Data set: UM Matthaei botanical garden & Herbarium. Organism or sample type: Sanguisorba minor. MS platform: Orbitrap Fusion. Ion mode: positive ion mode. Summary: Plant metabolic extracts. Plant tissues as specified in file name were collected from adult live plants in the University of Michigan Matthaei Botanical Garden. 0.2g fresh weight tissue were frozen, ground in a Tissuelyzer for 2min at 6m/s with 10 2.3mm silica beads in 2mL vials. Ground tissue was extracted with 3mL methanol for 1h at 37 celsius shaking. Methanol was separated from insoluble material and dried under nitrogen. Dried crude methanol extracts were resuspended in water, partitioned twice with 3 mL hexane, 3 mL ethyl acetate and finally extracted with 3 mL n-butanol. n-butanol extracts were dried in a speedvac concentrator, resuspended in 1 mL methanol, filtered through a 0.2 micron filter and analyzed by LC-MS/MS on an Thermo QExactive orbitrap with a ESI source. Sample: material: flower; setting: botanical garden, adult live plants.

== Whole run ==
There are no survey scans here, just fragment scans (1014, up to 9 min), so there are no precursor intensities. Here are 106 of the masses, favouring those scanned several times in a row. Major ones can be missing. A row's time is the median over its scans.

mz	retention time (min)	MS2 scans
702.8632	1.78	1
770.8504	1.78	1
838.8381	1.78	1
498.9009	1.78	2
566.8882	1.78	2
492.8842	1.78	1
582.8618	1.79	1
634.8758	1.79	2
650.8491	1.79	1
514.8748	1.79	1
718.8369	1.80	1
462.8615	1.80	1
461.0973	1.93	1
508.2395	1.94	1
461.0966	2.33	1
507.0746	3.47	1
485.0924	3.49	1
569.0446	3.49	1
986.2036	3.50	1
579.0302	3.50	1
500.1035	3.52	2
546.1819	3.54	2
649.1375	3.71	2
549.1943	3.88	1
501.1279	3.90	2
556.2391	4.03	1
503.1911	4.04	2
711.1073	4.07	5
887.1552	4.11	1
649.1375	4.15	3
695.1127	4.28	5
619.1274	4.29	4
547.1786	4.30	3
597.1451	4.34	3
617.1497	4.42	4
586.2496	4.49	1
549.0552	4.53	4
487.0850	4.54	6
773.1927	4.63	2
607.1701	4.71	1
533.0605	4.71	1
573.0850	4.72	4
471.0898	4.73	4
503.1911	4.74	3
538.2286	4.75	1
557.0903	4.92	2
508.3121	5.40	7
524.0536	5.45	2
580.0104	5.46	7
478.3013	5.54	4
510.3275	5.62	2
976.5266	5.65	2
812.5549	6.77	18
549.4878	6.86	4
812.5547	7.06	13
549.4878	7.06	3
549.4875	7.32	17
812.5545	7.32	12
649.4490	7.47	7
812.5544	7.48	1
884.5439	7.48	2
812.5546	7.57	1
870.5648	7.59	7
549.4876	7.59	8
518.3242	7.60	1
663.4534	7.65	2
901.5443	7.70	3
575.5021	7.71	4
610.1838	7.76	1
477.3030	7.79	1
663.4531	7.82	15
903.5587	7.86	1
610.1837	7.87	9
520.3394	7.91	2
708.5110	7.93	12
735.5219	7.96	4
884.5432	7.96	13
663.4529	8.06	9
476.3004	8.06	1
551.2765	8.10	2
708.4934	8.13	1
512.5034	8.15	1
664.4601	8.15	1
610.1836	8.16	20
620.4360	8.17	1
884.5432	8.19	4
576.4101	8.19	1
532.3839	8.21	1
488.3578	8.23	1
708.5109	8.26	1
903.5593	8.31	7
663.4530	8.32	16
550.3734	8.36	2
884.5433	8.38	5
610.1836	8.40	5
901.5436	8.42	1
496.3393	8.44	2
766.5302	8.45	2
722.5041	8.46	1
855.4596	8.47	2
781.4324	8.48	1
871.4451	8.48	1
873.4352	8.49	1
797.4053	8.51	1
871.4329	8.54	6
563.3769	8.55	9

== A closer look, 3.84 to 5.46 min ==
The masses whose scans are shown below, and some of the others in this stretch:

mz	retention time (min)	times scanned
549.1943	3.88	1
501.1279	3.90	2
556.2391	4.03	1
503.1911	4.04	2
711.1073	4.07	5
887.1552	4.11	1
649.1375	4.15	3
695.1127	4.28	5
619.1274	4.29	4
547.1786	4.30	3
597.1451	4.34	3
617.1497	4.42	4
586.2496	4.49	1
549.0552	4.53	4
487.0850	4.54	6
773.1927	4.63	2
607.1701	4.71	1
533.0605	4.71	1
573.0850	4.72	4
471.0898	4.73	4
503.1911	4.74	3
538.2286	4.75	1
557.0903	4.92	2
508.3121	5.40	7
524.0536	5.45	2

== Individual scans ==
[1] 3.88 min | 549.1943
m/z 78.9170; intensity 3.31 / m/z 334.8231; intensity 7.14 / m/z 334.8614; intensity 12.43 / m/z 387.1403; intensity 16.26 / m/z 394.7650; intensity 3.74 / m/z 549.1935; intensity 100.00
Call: Best ion formula, uncertain: C25H34NaO12+.

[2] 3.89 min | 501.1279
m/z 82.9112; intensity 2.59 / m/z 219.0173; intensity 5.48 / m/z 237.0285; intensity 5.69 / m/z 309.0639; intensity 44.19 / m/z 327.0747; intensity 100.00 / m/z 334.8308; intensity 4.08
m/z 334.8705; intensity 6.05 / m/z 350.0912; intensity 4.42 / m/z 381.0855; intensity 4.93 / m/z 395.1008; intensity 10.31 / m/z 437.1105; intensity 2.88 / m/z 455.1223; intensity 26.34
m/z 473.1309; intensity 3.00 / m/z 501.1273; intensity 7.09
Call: Precursor loses CH2O2 to 455.1223. Tentative formulas, best first: C19H25N4O10S+ 0.12.

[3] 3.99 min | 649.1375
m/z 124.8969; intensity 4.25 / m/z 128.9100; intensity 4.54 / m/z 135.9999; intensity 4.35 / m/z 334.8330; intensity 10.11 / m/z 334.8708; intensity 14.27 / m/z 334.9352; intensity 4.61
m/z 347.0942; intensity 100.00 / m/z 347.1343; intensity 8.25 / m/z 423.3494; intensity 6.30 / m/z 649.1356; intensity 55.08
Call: Best ion formula, uncertain: C27H30NaO17+.
Peak assignments:
- 347.0942 = C12H20NaO10+
- 347.1343 = C15H23O9+
- 649.1356 = C27H30NaO17+ precursor

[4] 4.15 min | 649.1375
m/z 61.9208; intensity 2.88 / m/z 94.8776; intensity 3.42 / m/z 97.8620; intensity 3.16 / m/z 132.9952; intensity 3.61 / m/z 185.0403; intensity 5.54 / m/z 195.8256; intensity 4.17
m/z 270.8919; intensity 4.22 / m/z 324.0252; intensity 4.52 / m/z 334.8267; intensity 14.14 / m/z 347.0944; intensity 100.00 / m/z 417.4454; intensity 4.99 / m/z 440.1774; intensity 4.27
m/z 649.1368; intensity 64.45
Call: [M+Na]+ of C27H30O17; a weak lead is myricetin-3-rutinoside, CC1OC(OCC2OC(Oc3c(-c4cc(O)c(O)c(O)c4)oc4cc(O)cc(O)c4c3=O)C(O)C(O)C2O)C(O)C(O)C1O or something close to it. This scan alone may not settle the call.
Ranked candidates for C27H30O17 [M+Na]+:
- myricetin-3-rutinoside, CC1OC(OCC2OC(Oc3c(-c4cc(O)c(O)c(O)c4)oc4cc(O)cc(O)c4c3=O)C(O)C(O)C2O)C(O)C(O)C1O: 0.23
- CC1OC(OCC2OC(Oc3cc(O)c4c(=O)c(O)c(-c5cc(O)c(O)c(O)c5)oc4c3)C(O)C(O)C2O)C(O)C(O)C1O: 0.10
- myricetin-O-hexosyl-deoxyhexoside, CC1OC(OC2C(Oc3c(-c4cc(O)c(O)c(O)c4)oc4cc(O)cc(O)c4c3=O)OC(CO)C(O)C2O)C(O)C(O)C1O: 0.07
- CC1OC(Oc2c(-c3cc(O)c(O)c(O)c3)oc3cc(O)cc(O)c3c2=O)C(O)C(OC2OC(CO)C(O)C(O)C2O)C1O: 0.05
- myricetin 3-O-[beta-glucosyl-(1->2)-rhamnoside], CC1OC(Oc2c(-c3cc(O)c(O)c(O)c3)oc3cc(O)cc(O)c3c2=O)C(OC2OC(CO)C(O)C(O)C2O)C(O)C1O: 0.04
- none of these: 0.51
Peak assignments:
- 347.0944 = C12H20NaO10+
- 649.1368 = C27H30NaO17+ precursor

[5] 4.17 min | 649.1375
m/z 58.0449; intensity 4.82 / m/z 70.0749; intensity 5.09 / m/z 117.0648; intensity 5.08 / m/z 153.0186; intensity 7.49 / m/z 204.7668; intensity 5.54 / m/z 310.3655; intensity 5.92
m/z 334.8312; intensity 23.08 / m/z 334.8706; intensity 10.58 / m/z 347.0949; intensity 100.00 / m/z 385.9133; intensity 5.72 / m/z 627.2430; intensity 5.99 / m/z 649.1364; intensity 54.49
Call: Best ion formula, uncertain: C27H30NaO17+.
Peak assignments:
- 153.0186 = C7H5O4+
- 347.0949 = C12H20NaO10+
- 649.1364 = C27H30NaO17+ precursor

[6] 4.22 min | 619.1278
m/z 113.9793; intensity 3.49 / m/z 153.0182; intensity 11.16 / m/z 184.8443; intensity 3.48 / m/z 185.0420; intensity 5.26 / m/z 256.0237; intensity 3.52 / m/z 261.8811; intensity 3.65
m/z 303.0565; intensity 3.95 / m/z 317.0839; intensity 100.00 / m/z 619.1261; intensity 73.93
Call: [M+Na]+ of C26H28O16; a weak lead is Quercetin 3-sambubioside, O=c1c(OC2OC(CO)C(O)C(O)C2OC2OCC(O)C(O)C2O)c(-c2ccc(O)c(O)c2)oc2cc(O)cc(O)c12 or something close to it. Likely class: Flavonoids.
Ranked candidates for C26H28O16 [M+Na]+:
- Quercetin 3-sambubioside, O=c1c(OC2OC(CO)C(O)C(O)C2OC2OCC(O)C(O)C2O)c(-c2ccc(O)c(O)c2)oc2cc(O)cc(O)c12: 0.29
- Quercetin-3-O-vicianoside, O=c1c(OC2OC(COC3OCC(O)C(O)C3O)C(O)C(O)C2O)c(-c2ccc(O)c(O)c2)oc2cc(O)cc(O)c12: 0.05
- none of these: 0.66
Peak assignments:
- 153.0182 = C7H5O4+
- 185.0420 = C6H10NaO5+
- 317.0839 = C11H18NaO9+
- 619.1261 = C26H28NaO16+ precursor

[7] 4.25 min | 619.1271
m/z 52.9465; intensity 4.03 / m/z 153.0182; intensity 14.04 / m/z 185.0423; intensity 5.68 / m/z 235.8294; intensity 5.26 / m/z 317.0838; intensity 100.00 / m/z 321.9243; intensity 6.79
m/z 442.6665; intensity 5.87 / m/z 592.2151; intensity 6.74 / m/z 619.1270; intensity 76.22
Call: [M+Na]+ of C26H28O16; a weak lead is Quercetin 3-sambubioside, O=c1c(OC2OC(CO)C(O)C(O)C2OC2OCC(O)C(O)C2O)c(-c2ccc(O)c(O)c2)oc2cc(O)cc(O)c12 or something close to it. Likely class: Flavonoids.
Ranked candidates for C26H28O16 [M+Na]+:
- Quercetin 3-sambubioside, O=c1c(OC2OC(CO)C(O)C(O)C2OC2OCC(O)C(O)C2O)c(-c2ccc(O)c(O)c2)oc2cc(O)cc(O)c12: 0.29
- Quercetin-3-O-vicianoside, O=c1c(OC2OC(COC3OCC(O)C(O)C3O)C(O)C(O)C2O)c(-c2ccc(O)c(O)c2)oc2cc(O)cc(O)c12: 0.05
- none of these: 0.66
Peak assignments:
- 153.0182 = C7H5O4+
- 185.0423 = C6H10NaO5+
- 317.0838 = C11H18NaO9+
- 619.1270 = C26H28NaO16+ precursor

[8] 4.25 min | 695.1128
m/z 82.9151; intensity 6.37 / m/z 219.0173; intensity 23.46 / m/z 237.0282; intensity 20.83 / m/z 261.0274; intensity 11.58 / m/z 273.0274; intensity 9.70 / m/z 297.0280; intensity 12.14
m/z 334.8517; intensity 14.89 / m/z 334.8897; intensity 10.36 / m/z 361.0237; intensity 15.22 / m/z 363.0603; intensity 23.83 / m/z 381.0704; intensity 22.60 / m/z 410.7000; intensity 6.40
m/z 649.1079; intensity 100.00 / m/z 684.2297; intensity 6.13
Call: Precursor loses CH2O2 to 649.1079.

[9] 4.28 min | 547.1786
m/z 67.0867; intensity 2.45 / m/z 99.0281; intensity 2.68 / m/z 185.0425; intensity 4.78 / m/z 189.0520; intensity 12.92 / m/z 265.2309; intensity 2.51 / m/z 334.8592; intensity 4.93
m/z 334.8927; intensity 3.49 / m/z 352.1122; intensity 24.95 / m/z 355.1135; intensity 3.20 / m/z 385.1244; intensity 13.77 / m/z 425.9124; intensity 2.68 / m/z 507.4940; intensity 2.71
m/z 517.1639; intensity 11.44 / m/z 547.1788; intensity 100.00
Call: Best ion formula, uncertain: C25H32NaO12+. This scan alone may not settle the call.
Peak assignments:
- 185.0425 = C6H10NaO5+
- 189.0520 = C9H10NaO3+
- 352.1122 = C15H21NaO8+•
- 385.1244 = C19H22NaO7+ (C6H10O5 lost)
- 547.1788 = C25H32NaO12+ precursor

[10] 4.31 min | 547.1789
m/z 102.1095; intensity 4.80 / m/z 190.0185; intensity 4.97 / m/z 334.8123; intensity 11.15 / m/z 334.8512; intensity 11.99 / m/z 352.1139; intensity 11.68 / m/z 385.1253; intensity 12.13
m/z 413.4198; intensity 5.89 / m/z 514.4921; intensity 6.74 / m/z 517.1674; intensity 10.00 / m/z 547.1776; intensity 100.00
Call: Best ion formula, uncertain: C25H32NaO12+.

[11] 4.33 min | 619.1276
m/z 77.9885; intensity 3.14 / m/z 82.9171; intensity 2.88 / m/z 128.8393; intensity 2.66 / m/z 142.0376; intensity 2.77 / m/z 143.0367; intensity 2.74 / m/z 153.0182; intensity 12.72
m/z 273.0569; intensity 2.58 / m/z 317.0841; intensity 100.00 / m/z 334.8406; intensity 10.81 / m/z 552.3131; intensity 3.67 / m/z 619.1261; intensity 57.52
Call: Best ion formula, uncertain: C26H28NaO16+.
Ranked candidates for C26H28O16 [M+Na]+:
- Quercetin-3-O-vicianoside, O=c1c(OC2OC(COC3OCC(O)C(O)C3O)C(O)C(O)C2O)c(-c2ccc(O)c(O)c2)oc2cc(O)cc(O)c12: 0.14
- Quercetin 3-sambubioside, O=c1c(OC2OC(CO)C(O)C(O)C2OC2OCC(O)C(O)C2O)c(-c2ccc(O)c(O)c2)oc2cc(O)cc(O)c12: 0.04
- O=c1c(O)c(-c2ccc(O)c(O)c2)oc2cc(OC3OC(COC4OCC(O)C(O)C4O)C(O)C(O)C3O)cc(O)c12: 0.03
- none of these: 0.79
Peak assignments:
- 153.0182 = C7H5O4+
- 317.0841 = C11H18NaO9+
- 619.1261 = C26H28NaO16+ precursor

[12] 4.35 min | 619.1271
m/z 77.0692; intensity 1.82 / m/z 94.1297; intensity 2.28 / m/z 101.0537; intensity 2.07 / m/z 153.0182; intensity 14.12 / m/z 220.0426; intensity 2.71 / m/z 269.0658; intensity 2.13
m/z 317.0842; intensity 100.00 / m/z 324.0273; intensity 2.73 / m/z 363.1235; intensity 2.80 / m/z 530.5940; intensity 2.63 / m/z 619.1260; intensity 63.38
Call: [M+Na]+ of C26H28O16; a weak lead is Quercetin 3-sambubioside, O=c1c(OC2OC(CO)C(O)C(O)C2OC2OCC(O)C(O)C2O)c(-c2ccc(O)c(O)c2)oc2cc(O)cc(O)c12 or something close to it.
Ranked candidates for C26H28O16 [M+Na]+:
- Quercetin 3-sambubioside, O=c1c(OC2OC(CO)C(O)C(O)C2OC2OCC(O)C(O)C2O)c(-c2ccc(O)c(O)c2)oc2cc(O)cc(O)c12: 0.29
- Quercetin-3-O-vicianoside, O=c1c(OC2OC(COC3OCC(O)C(O)C3O)C(O)C(O)C2O)c(-c2ccc(O)c(O)c2)oc2cc(O)cc(O)c12: 0.05
- none of these: 0.66
Peak assignments:
- 153.0182 = C7H5O4+
- 317.0842 = C11H18NaO9+
- 619.1260 = C26H28NaO16+ precursor

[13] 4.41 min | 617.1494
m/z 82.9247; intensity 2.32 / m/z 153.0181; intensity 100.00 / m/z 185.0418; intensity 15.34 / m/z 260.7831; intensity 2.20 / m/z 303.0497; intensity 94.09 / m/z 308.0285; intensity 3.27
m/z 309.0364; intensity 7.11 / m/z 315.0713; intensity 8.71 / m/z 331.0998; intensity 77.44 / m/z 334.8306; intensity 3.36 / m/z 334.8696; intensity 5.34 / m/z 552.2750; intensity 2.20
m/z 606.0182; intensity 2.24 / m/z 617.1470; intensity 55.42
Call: [M+Na]+ of C27H30O15; a weak lead is kaempferol-3-O-rutinoside, CC1OC(OCC2OC(Oc3c(-c4ccc(O)cc4)oc4cc(O)cc(O)c4c3=O)C(O)C(O)C2O)C(O)C(O)C1O or something close to it.
Peak assignments:
- 153.0181 = C7H5O4+
- 185.0418 = C6H10NaO5+
- 303.0497 = C15H11O7+
- 309.0364 = C15H10NaO6+
- 315.0713 = C13H15O9+
- 331.0998 = C12H20NaO9+
- 617.1470 = C27H30NaO15+ precursor

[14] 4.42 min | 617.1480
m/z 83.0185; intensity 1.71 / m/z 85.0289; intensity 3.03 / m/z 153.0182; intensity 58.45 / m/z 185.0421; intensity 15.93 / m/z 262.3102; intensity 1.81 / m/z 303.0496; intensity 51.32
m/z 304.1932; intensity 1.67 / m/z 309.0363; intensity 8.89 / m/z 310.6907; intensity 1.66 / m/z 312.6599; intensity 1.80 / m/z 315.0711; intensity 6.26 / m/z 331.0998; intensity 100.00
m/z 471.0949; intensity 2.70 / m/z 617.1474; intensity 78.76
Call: [M+Na]+ of C27H30O15; a weak lead is kaempferol-3-O-rutinoside, CC1OC(OCC2OC(Oc3c(-c4ccc(O)cc4)oc4cc(O)cc(O)c4c3=O)C(O)C(O)C2O)C(O)C(O)C1O or something close to it.
Peak assignments:
- 153.0182 = C7H5O4+
- 185.0421 = C6H10NaO5+
- 303.0496 = C15H11O7+
- 309.0363 = C15H10NaO6+
- 315.0711 = C13H15O9+
- 331.0998 = C12H20NaO9+
- 617.1474 = C27H30NaO15+ precursor

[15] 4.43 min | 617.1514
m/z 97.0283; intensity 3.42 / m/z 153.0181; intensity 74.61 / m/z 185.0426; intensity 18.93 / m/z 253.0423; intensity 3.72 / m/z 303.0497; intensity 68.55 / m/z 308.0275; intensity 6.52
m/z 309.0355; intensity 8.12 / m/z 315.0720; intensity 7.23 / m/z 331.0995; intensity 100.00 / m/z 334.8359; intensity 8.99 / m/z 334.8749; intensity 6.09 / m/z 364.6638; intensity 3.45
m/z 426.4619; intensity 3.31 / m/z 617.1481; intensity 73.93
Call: [M+Na]+ of C27H30O15; a weak lead is kaempferol-3-O-rutinoside, CC1OC(OCC2OC(Oc3c(-c4ccc(O)cc4)oc4cc(O)cc(O)c4c3=O)C(O)C(O)C2O)C(O)C(O)C1O or something close to it.
Peak assignments:
- 153.0181 = C7H5O4+
- 185.0426 = C6H10NaO5+
- 303.0497 = C15H11O7+
- 315.0720 = C13H15O9+
- 331.0995 = C12H20NaO9+
- 617.1481 = C27H30NaO15+ precursor

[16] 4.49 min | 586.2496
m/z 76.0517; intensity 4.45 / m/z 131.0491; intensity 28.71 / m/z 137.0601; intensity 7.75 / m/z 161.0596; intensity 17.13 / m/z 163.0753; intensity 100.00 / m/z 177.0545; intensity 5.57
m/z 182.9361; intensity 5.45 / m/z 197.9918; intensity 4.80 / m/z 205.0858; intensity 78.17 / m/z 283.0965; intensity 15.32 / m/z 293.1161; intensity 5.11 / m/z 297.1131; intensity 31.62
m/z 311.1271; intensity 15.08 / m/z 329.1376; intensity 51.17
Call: [M+NH4]+ of C27H36O13; a weak lead is COc1cc(C=CCO)ccc1OC(CO)C(OC1OC(CO)C(O)C(O)C1O)c1cc(OC)c(O)c(OC)c1 or something close to it.
Ranked candidates for C27H36O13 [M+NH4]+:
- COc1cc(C=CCO)ccc1OC(CO)C(OC1OC(CO)C(O)C(O)C1O)c1cc(OC)c(O)c(OC)c1: 0.32
- COc1cc(C=CCO)ccc1OC(CO)C(O)c1cc(OC)c(OC2OC(CO)C(O)C(O)C2O)c(OC)c1: 0.07
- none of these: 0.61
Peak assignments:
- 131.0491 = C9H7O+
- 137.0601 = C8H9O2+
- 161.0596 = C10H9O2+
- 163.0753 = C10H11O2+
- 177.0545 = C10H9O3+
- 205.0858 = C12H13O3+
- 283.0965 = C17H15O4+
- 293.1161 = C19H17O3+
- 297.1131 = C18H17O4+
- 311.1271 = C19H19O4+
- 329.1376 = C19H21O5+

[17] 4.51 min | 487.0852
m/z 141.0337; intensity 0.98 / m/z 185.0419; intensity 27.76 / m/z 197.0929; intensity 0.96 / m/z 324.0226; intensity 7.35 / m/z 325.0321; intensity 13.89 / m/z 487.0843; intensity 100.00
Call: [M+Na]+ of C21H20O12; a weak lead is Hyperoside, O=c1c(OC2OC(CO)C(O)C(O)C2O)c(-c2ccc(O)c(O)c2)oc2cc(O)cc(O)c12 or something close to it.
Peak assignments:
- 185.0419 = C6H10NaO5+
- 325.0321 = C15H10NaO7+ (C6H10O5 lost)
- 487.0843 = C21H20NaO12+ precursor

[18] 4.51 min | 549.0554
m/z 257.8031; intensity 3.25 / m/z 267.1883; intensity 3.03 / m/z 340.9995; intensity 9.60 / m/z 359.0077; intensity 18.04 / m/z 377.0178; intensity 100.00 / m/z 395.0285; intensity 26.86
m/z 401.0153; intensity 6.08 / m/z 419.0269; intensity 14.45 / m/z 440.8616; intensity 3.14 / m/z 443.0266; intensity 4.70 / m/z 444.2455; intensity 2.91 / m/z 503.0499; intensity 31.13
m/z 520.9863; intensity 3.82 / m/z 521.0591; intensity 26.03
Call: Precursor loses CO to 521.0591, CH2O2 to 503.0499. Tentative formulas, best first: C20H21O16S+ 0.12.

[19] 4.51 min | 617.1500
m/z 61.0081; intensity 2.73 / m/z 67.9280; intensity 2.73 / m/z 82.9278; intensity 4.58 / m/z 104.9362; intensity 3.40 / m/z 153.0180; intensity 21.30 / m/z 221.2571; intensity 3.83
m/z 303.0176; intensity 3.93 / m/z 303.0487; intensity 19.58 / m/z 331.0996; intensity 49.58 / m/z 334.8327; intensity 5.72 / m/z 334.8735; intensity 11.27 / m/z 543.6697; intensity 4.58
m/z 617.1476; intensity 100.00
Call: Ion formula C27H30NaO15+; adduct and structure open. This scan alone may not settle the call.
Peak assignments:
- 153.0180 = C7H5O4+
- 331.0996 = C12H20NaO9+
- 617.1476 = C27H30NaO15+ precursor

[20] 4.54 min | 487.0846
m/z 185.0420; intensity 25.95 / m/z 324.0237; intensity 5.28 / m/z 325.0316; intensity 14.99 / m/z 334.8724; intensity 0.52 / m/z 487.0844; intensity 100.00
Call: [M+Na]+ of C21H20O12; a weak lead is Hyperoside, O=c1c(OC2OC(CO)C(O)C(O)C2O)c(-c2ccc(O)c(O)c2)oc2cc(O)cc(O)c12 or something close to it.
Peak assignments:
- 185.0420 = C6H10NaO5+
- 324.0237 = C15H9NaO7+•
- 325.0316 = C15H10NaO7+ (C6H10O5 lost)
- 487.0844 = C21H20NaO12+ precursor

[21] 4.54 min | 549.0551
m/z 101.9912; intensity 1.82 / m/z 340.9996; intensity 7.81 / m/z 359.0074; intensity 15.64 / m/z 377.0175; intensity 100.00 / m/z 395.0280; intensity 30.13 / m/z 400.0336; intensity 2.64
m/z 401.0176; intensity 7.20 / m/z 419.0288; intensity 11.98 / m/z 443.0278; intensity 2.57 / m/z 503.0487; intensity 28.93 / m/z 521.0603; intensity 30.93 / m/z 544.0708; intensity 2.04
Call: Precursor loses CO to 521.0603, CH2O2 to 503.0487.

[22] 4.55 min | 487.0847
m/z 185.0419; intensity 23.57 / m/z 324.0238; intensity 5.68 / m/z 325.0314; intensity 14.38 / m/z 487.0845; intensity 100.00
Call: [M+Na]+ of C21H20O12; a weak lead is Hyperoside, O=c1c(OC2OC(CO)C(O)C(O)C2O)c(-c2ccc(O)c(O)c2)oc2cc(O)cc(O)c12 or something close to it.
Peak assignments:
- 185.0419 = C6H10NaO5+
- 324.0238 = C15H9NaO7+•
- 325.0314 = C15H10NaO7+ (C6H10O5 lost)
- 487.0845 = C21H20NaO12+ precursor

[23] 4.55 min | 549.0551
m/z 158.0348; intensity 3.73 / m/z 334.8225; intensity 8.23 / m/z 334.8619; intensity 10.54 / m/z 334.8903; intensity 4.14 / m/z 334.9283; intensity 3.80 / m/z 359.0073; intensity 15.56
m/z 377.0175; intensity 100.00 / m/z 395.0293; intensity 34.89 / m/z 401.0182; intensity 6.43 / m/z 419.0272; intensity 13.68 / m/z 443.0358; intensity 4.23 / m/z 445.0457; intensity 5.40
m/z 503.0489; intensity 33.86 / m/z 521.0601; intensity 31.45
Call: Precursor loses CO to 521.0601, CH2O2 to 503.0489.

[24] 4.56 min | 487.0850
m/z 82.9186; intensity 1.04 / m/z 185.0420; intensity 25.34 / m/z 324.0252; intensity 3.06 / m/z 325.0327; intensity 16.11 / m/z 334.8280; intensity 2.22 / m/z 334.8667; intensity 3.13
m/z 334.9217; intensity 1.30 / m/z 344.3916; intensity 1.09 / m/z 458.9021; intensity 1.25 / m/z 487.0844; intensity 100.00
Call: [M+Na]+ of C21H20O12; a weak lead is Hyperoside, O=c1c(OC2OC(CO)C(O)C(O)C2O)c(-c2ccc(O)c(O)c2)oc2cc(O)cc(O)c12 or something close to it.
Peak assignments:
- 185.0420 = C6H10NaO5+
- 324.0252 = C15H9NaO7+•
- 325.0327 = C15H10NaO7+ (C6H10O5 lost)
- 487.0844 = C21H20NaO12+ precursor

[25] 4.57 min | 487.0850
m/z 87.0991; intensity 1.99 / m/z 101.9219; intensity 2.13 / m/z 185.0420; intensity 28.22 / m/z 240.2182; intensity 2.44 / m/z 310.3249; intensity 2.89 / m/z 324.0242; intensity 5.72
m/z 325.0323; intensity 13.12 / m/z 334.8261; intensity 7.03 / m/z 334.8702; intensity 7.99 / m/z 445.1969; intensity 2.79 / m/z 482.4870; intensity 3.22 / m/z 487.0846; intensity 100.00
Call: [M+Na]+ of C21H20O12; a weak lead is Isoquercitroside, O=c1c(OC2OC(C(O)CO)C(O)C2O)c(-c2ccc(O)c(O)c2)oc2cc(O)cc(O)c12 or something close to it. This scan alone may not settle the call.
Ranked candidates for C21H20O12 [M+Na]+:
- Isoquercitroside, O=c1c(OC2OC(C(O)CO)C(O)C2O)c(-c2ccc(O)c(O)c2)oc2cc(O)cc(O)c12: 0.40
- O=c1c(OC2OC(CO)C(O)C(O)C2O)c(-c2ccc(O)c(O)c2)oc2c(O)ccc(O)c12: 0.04
- O=c1c(OC2OC(O)C(O)C(O)C2CO)c(-c2ccc(O)c(O)c2)oc2cc(O)cc(O)c12: 0.03
- O=c1c(OC2OC(C(O)CO)C(O)C2O)c(-c2ccc(O)cc2)oc2c(O)c(O)cc(O)c12: 0.03
- O=c1c(OC2OC(CO)C(O)C(O)C2O)c(-c2ccc(O)c(O)c2)oc2ccc(O)c(O)c12: 0.03
- none of these: 0.47
Peak assignments:
- 185.0420 = C6H10NaO5+
- 324.0242 = C15H9NaO7+•
- 325.0323 = C15H10NaO7+ (C6H10O5 lost)
- 487.0846 = C21H20NaO12+ precursor

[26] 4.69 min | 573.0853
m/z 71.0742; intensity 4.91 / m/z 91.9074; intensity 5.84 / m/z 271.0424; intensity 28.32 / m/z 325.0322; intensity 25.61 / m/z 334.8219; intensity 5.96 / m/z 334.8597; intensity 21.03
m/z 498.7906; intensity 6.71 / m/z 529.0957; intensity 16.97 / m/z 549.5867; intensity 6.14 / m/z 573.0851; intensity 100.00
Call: [M+Na]+ of C24H22O15; a weak lead is Quercetin 3-O-malonylglucoside, O=C(O)CC(=O)OCC1OC(Oc2c(-c3ccc(O)c(O)c3)oc3cc(O)cc(O)c3c2=O)C(O)C(O)C1O or something close to it. Likely class: Flavonoids.
Ranked candidates for C24H22O15 [M+Na]+:
- Quercetin 3-O-malonylglucoside, O=C(O)CC(=O)OCC1OC(Oc2c(-c3ccc(O)c(O)c3)oc3cc(O)cc(O)c3c2=O)C(O)C(O)C1O: 0.20
- O=C(O)CC(=O)OC1C(Oc2c(-c3ccc(O)c(O)c3)oc3cc(O)cc(O)c3c2=O)OC(CO)C(O)C1O: 0.06
- O=C(O)CC(=O)OC1C(O)C(CO)OC(Oc2c(-c3ccc(O)c(O)c3)oc3cc(O)cc(O)c3c2=O)C1O: 0.04
- none of these: 0.70
Peak assignments:
- 271.0424 = C9H12NaO8+
- 325.0322 = C15H10NaO7+
- 529.0957 = C23H22NaO13+ (CO2 lost)
- 573.0851 = C24H22NaO15+ precursor

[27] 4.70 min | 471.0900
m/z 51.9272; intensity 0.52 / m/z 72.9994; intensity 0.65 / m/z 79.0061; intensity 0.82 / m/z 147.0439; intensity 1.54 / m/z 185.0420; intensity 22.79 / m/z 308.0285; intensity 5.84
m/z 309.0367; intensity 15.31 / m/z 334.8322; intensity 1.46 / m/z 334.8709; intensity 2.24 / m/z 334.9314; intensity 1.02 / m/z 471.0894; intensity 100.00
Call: Likely Kaempferol-3-O-glucoside, O=c1c(OC2OC(CO)C(O)C(O)C2O)c(-c2ccc(O)cc2)oc2cc(O)cc(O)c12 or a close isomer (C21H20O11, [M+Na]+).
Peak assignments:
- 147.0439 = C9H7O2+
- 185.0420 = C6H10NaO5+
- 308.0285 = C15H9NaO6+•
- 309.0367 = C15H10NaO6+ (C6H10O5 lost)
- 471.0894 = C21H20NaO11+ precursor

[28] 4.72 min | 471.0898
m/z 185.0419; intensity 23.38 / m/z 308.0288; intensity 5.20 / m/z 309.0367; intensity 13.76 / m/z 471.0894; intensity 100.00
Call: Likely Kaempferol-3-O-glucoside, O=c1c(OC2OC(CO)C(O)C(O)C2O)c(-c2ccc(O)cc2)oc2cc(O)cc(O)c12 or a close isomer (C21H20O11, [M+Na]+). Likely class: Flavonoids.
Peak assignments:
- 185.0419 = C6H10NaO5+
- 308.0288 = C15H9NaO6+•
- 309.0367 = C15H10NaO6+ (C6H10O5 lost)
- 471.0894 = C21H20NaO11+ precursor

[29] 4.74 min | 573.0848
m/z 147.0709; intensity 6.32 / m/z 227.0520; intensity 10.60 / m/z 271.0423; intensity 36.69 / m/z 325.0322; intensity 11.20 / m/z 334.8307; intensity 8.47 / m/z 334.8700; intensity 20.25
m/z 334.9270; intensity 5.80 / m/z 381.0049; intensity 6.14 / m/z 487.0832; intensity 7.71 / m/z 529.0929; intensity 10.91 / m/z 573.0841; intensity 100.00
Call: [M+Na]+ of C24H22O15; a weak lead is Quercetin 3-O-malonylglucoside, O=C(O)CC(=O)OCC1OC(Oc2c(-c3ccc(O)c(O)c3)oc3cc(O)cc(O)c3c2=O)C(O)C(O)C1O or something close to it.
Ranked candidates for C24H22O15 [M+Na]+:
- Quercetin 3-O-malonylglucoside, O=C(O)CC(=O)OCC1OC(Oc2c(-c3ccc(O)c(O)c3)oc3cc(O)cc(O)c3c2=O)C(O)C(O)C1O: 0.20
- O=C(O)CC(=O)OCC1OC(Oc2cc3c(O)cc(=O)cc-3oc2-c2cc(O)c(O)c(O)c2)C(O)C(O)C1O: 0.11
- none of these: 0.69
Peak assignments:
- 227.0520 = C8H12NaO6+
- 271.0423 = C9H12NaO8+
- 325.0322 = C15H10NaO7+
- 381.0049 = C13H10NaO12+ (C11H12O3 lost)
- 487.0832 = C21H20NaO12+ (C3H2O3 lost)
- 573.0841 = C24H22NaO15+ precursor

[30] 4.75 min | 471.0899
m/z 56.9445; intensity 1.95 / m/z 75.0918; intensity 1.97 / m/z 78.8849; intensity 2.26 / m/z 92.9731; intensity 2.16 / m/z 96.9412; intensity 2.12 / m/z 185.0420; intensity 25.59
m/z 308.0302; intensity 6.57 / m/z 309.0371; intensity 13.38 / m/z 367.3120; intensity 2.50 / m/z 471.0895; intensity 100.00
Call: Likely Kaempferol-3-O-glucoside, O=c1c(OC2OC(CO)C(O)C(O)C2O)c(-c2ccc(O)cc2)oc2cc(O)cc(O)c12 or a close isomer (C21H20O11, [M+Na]+). Likely class: Flavonoids.
Peak assignments:
- 185.0420 = C6H10NaO5+
- 308.0302 = C15H9NaO6+•
- 309.0371 = C15H10NaO6+ (C6H10O5 lost)
- 471.0895 = C21H20NaO11+ precursor

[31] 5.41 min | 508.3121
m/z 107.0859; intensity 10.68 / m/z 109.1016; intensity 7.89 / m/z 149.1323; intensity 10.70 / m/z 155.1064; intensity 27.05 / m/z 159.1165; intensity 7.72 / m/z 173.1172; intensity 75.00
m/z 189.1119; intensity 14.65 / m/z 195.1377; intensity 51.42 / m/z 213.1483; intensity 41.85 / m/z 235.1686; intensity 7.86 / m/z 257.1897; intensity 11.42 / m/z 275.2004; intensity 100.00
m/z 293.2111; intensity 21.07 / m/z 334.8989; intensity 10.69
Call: Best ion formula, uncertain: C24H46NO10+.
Peak assignments:
- 107.0859 = C8H11+
- 109.1016 = C8H13+
- 149.1323 = C11H17+
- 155.1064 = C9H15O2+
- 159.1165 = C12H15+
- 173.1172 = C9H17O3+
- 189.1119 = C9H17O4+
- 195.1377 = C12H19O2+
- 213.1483 = C12H21O3+
- 235.1686 = C15H23O2+
- 257.1897 = C18H25O+
- 275.2004 = C18H27O2+

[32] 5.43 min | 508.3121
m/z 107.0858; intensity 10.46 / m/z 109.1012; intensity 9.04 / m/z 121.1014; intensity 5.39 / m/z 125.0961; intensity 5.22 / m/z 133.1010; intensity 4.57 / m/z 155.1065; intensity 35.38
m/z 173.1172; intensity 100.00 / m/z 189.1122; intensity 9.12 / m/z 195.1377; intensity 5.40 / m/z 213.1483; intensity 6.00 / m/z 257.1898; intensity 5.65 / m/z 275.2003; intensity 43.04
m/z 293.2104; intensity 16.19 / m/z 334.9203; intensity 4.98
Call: Best ion formula, uncertain: C24H46NO10+.
Peak assignments:
- 107.0858 = C8H11+
- 109.1012 = C8H13+
- 121.1014 = C9H13+
- 125.0961 = C8H13O+
- 133.1010 = C10H13+
- 155.1065 = C9H15O2+
- 173.1172 = C9H17O3+
- 189.1122 = C9H17O4+
- 195.1377 = C12H19O2+
- 213.1483 = C12H21O3+
- 257.1898 = C18H25O+
- 275.2003 = C18H27O2+

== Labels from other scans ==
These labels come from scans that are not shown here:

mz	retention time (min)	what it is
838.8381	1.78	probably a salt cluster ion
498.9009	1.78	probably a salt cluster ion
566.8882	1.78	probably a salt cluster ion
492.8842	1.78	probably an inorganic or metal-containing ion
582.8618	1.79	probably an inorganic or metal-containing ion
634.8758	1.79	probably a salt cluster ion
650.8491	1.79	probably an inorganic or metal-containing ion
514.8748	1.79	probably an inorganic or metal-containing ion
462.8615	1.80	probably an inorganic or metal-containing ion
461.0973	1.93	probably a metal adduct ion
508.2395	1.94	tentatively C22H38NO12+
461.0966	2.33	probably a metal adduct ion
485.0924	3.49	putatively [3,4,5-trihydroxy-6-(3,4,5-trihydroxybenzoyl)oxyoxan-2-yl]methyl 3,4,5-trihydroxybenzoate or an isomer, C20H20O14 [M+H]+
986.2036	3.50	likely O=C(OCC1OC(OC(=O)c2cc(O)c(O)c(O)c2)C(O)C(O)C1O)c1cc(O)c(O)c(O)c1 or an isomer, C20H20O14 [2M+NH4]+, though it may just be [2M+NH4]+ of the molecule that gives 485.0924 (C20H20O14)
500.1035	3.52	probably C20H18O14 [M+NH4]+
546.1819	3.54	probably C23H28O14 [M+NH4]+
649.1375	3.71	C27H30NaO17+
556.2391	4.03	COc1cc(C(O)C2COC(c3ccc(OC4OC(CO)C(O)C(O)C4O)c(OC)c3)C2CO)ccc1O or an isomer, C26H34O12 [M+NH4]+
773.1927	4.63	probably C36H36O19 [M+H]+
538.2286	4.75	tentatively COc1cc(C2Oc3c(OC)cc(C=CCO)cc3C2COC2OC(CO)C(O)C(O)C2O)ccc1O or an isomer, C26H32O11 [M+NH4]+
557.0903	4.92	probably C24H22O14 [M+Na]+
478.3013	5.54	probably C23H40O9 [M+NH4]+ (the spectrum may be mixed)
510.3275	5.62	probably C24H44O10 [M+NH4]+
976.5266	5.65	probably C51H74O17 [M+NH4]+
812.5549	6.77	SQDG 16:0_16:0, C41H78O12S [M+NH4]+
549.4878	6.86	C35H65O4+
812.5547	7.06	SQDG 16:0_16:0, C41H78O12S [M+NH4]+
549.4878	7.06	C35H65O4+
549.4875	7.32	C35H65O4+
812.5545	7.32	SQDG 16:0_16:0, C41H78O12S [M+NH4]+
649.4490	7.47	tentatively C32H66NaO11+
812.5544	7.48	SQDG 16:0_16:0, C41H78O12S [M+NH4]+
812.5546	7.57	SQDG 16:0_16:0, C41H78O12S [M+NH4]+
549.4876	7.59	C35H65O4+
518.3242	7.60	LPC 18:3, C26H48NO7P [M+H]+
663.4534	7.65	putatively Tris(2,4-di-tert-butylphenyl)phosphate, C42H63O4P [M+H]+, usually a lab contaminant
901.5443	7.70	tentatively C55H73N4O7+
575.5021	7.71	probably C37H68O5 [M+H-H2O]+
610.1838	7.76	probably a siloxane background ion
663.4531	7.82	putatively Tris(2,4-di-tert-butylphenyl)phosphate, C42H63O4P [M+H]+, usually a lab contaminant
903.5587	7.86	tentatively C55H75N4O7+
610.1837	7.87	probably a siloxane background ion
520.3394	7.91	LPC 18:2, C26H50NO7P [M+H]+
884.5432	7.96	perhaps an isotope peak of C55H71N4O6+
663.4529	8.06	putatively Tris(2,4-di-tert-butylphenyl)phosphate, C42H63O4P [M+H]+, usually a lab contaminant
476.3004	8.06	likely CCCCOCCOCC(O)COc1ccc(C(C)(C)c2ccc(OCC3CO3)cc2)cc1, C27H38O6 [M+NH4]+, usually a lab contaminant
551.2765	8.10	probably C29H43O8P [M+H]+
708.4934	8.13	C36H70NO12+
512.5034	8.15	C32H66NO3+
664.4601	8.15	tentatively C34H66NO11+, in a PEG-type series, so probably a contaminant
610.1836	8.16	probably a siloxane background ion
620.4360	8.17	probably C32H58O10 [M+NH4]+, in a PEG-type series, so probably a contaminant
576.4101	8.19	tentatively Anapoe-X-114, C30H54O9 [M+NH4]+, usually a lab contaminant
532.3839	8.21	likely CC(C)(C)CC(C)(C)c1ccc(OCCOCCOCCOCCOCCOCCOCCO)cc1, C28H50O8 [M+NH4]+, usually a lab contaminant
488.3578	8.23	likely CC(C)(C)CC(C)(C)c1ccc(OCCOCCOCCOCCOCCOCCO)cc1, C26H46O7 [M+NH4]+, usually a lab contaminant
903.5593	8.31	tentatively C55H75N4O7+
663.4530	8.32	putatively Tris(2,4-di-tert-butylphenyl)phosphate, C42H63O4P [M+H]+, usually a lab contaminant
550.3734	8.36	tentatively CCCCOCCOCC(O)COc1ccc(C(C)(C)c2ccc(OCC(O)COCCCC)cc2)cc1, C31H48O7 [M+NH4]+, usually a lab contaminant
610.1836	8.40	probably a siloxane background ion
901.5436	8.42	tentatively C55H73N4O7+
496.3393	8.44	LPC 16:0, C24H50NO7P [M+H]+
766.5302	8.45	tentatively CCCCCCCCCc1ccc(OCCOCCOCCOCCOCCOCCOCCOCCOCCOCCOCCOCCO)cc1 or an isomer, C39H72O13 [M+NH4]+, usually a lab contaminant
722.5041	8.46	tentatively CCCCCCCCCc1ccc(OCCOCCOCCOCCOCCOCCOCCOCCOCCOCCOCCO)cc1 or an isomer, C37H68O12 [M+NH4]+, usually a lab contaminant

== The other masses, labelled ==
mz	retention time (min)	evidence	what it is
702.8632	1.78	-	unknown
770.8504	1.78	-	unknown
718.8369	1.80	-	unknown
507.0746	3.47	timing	probably [M+Na]+ of the molecule that gives 485.0924 (C20H20O14)
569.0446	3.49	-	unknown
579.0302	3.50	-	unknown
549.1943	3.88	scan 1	tentatively C25H34NaO12+
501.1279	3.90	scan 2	unknown
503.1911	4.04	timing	probably [M+H-2H2O]+ of the molecule that gives 556.2391 (C26H34O12)
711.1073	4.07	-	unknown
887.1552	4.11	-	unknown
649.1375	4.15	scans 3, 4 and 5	tentatively myricetin-3-rutinoside or an isomer, C27H30O17 [M+Na]+
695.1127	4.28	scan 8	unknown
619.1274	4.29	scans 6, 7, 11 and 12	tentatively Quercetin 3-sambubioside or an isomer, C26H28O16 [M+Na]+
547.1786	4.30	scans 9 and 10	tentatively C25H32NaO12+
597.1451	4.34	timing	probably [M+H]+ of the molecule that gives 619.1274 (tentatively Quercetin 3-sambubioside or an isomer)
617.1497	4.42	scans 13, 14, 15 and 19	tentatively kaempferol-3-O-rutinoside or an isomer, C27H30O15 [M+Na]+
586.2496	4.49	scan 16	tentatively COc1cc(C=CCO)ccc1OC(CO)C(OC1OC(CO)C(O)C(O)C1O)c1cc(OC)c(O)c(OC)c1 or an isomer, C27H36O13 [M+NH4]+
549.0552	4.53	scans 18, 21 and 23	unknown
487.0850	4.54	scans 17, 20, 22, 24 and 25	tentatively Hyperoside or an isomer, C21H20O12 [M+Na]+
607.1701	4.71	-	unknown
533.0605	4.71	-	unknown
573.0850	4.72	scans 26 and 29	tentatively Quercetin 3-O-malonylglucoside or an isomer, C24H22O15 [M+Na]+
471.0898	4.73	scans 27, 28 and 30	likely Kaempferol-3-O-glucoside or an isomer, C21H20O11 [M+Na]+
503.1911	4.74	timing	probably [M+H-H2O]+ of the molecule that gives 538.2286 (C26H32O11)
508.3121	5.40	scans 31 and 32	tentatively C24H46NO10+
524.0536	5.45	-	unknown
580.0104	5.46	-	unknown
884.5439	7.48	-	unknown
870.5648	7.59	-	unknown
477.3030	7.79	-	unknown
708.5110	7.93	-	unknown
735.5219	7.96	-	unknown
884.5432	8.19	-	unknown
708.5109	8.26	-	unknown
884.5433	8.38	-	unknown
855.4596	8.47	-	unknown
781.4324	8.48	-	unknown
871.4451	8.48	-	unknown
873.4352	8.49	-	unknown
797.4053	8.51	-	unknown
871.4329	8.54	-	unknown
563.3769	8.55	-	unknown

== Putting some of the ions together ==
- At 3.49 min, 2 masses probably come from one molecule, putatively [3,4,5-trihydroxy-6-(3,4,5-trihydroxybenzoyl)oxyoxan-2-yl]methyl 3,4,5-trihydroxybenzoate or an isomer (C20H20O14): 485.0924 [M+H]+ and 507.0746 [M+Na]+.
- At 4.03 min, 2 masses probably come from one molecule, COc1cc(C(O)C2COC(c3ccc(OC4OC(CO)C(O)C(O)C4O)c(OC)c3)C2CO)ccc1O or an isomer (C26H34O12): 556.2391 [M+NH4]+ and 503.1911 [M+H-2H2O]+.
- At 4.29 min, 2 masses probably come from one molecule, tentatively Quercetin 3-sambubioside or an isomer (C26H28O16): 619.1274 [M+Na]+ and 597.1451 [M+H]+.
- At 4.75 min, 2 masses probably come from one molecule, tentatively COc1cc(C2Oc3c(OC)cc(C=CCO)cc3C2COC2OC(CO)C(O)C(O)C2O)ccc1O or an isomer (C26H32O11): 538.2286 [M+NH4]+ and 503.1911 [M+H-H2O]+.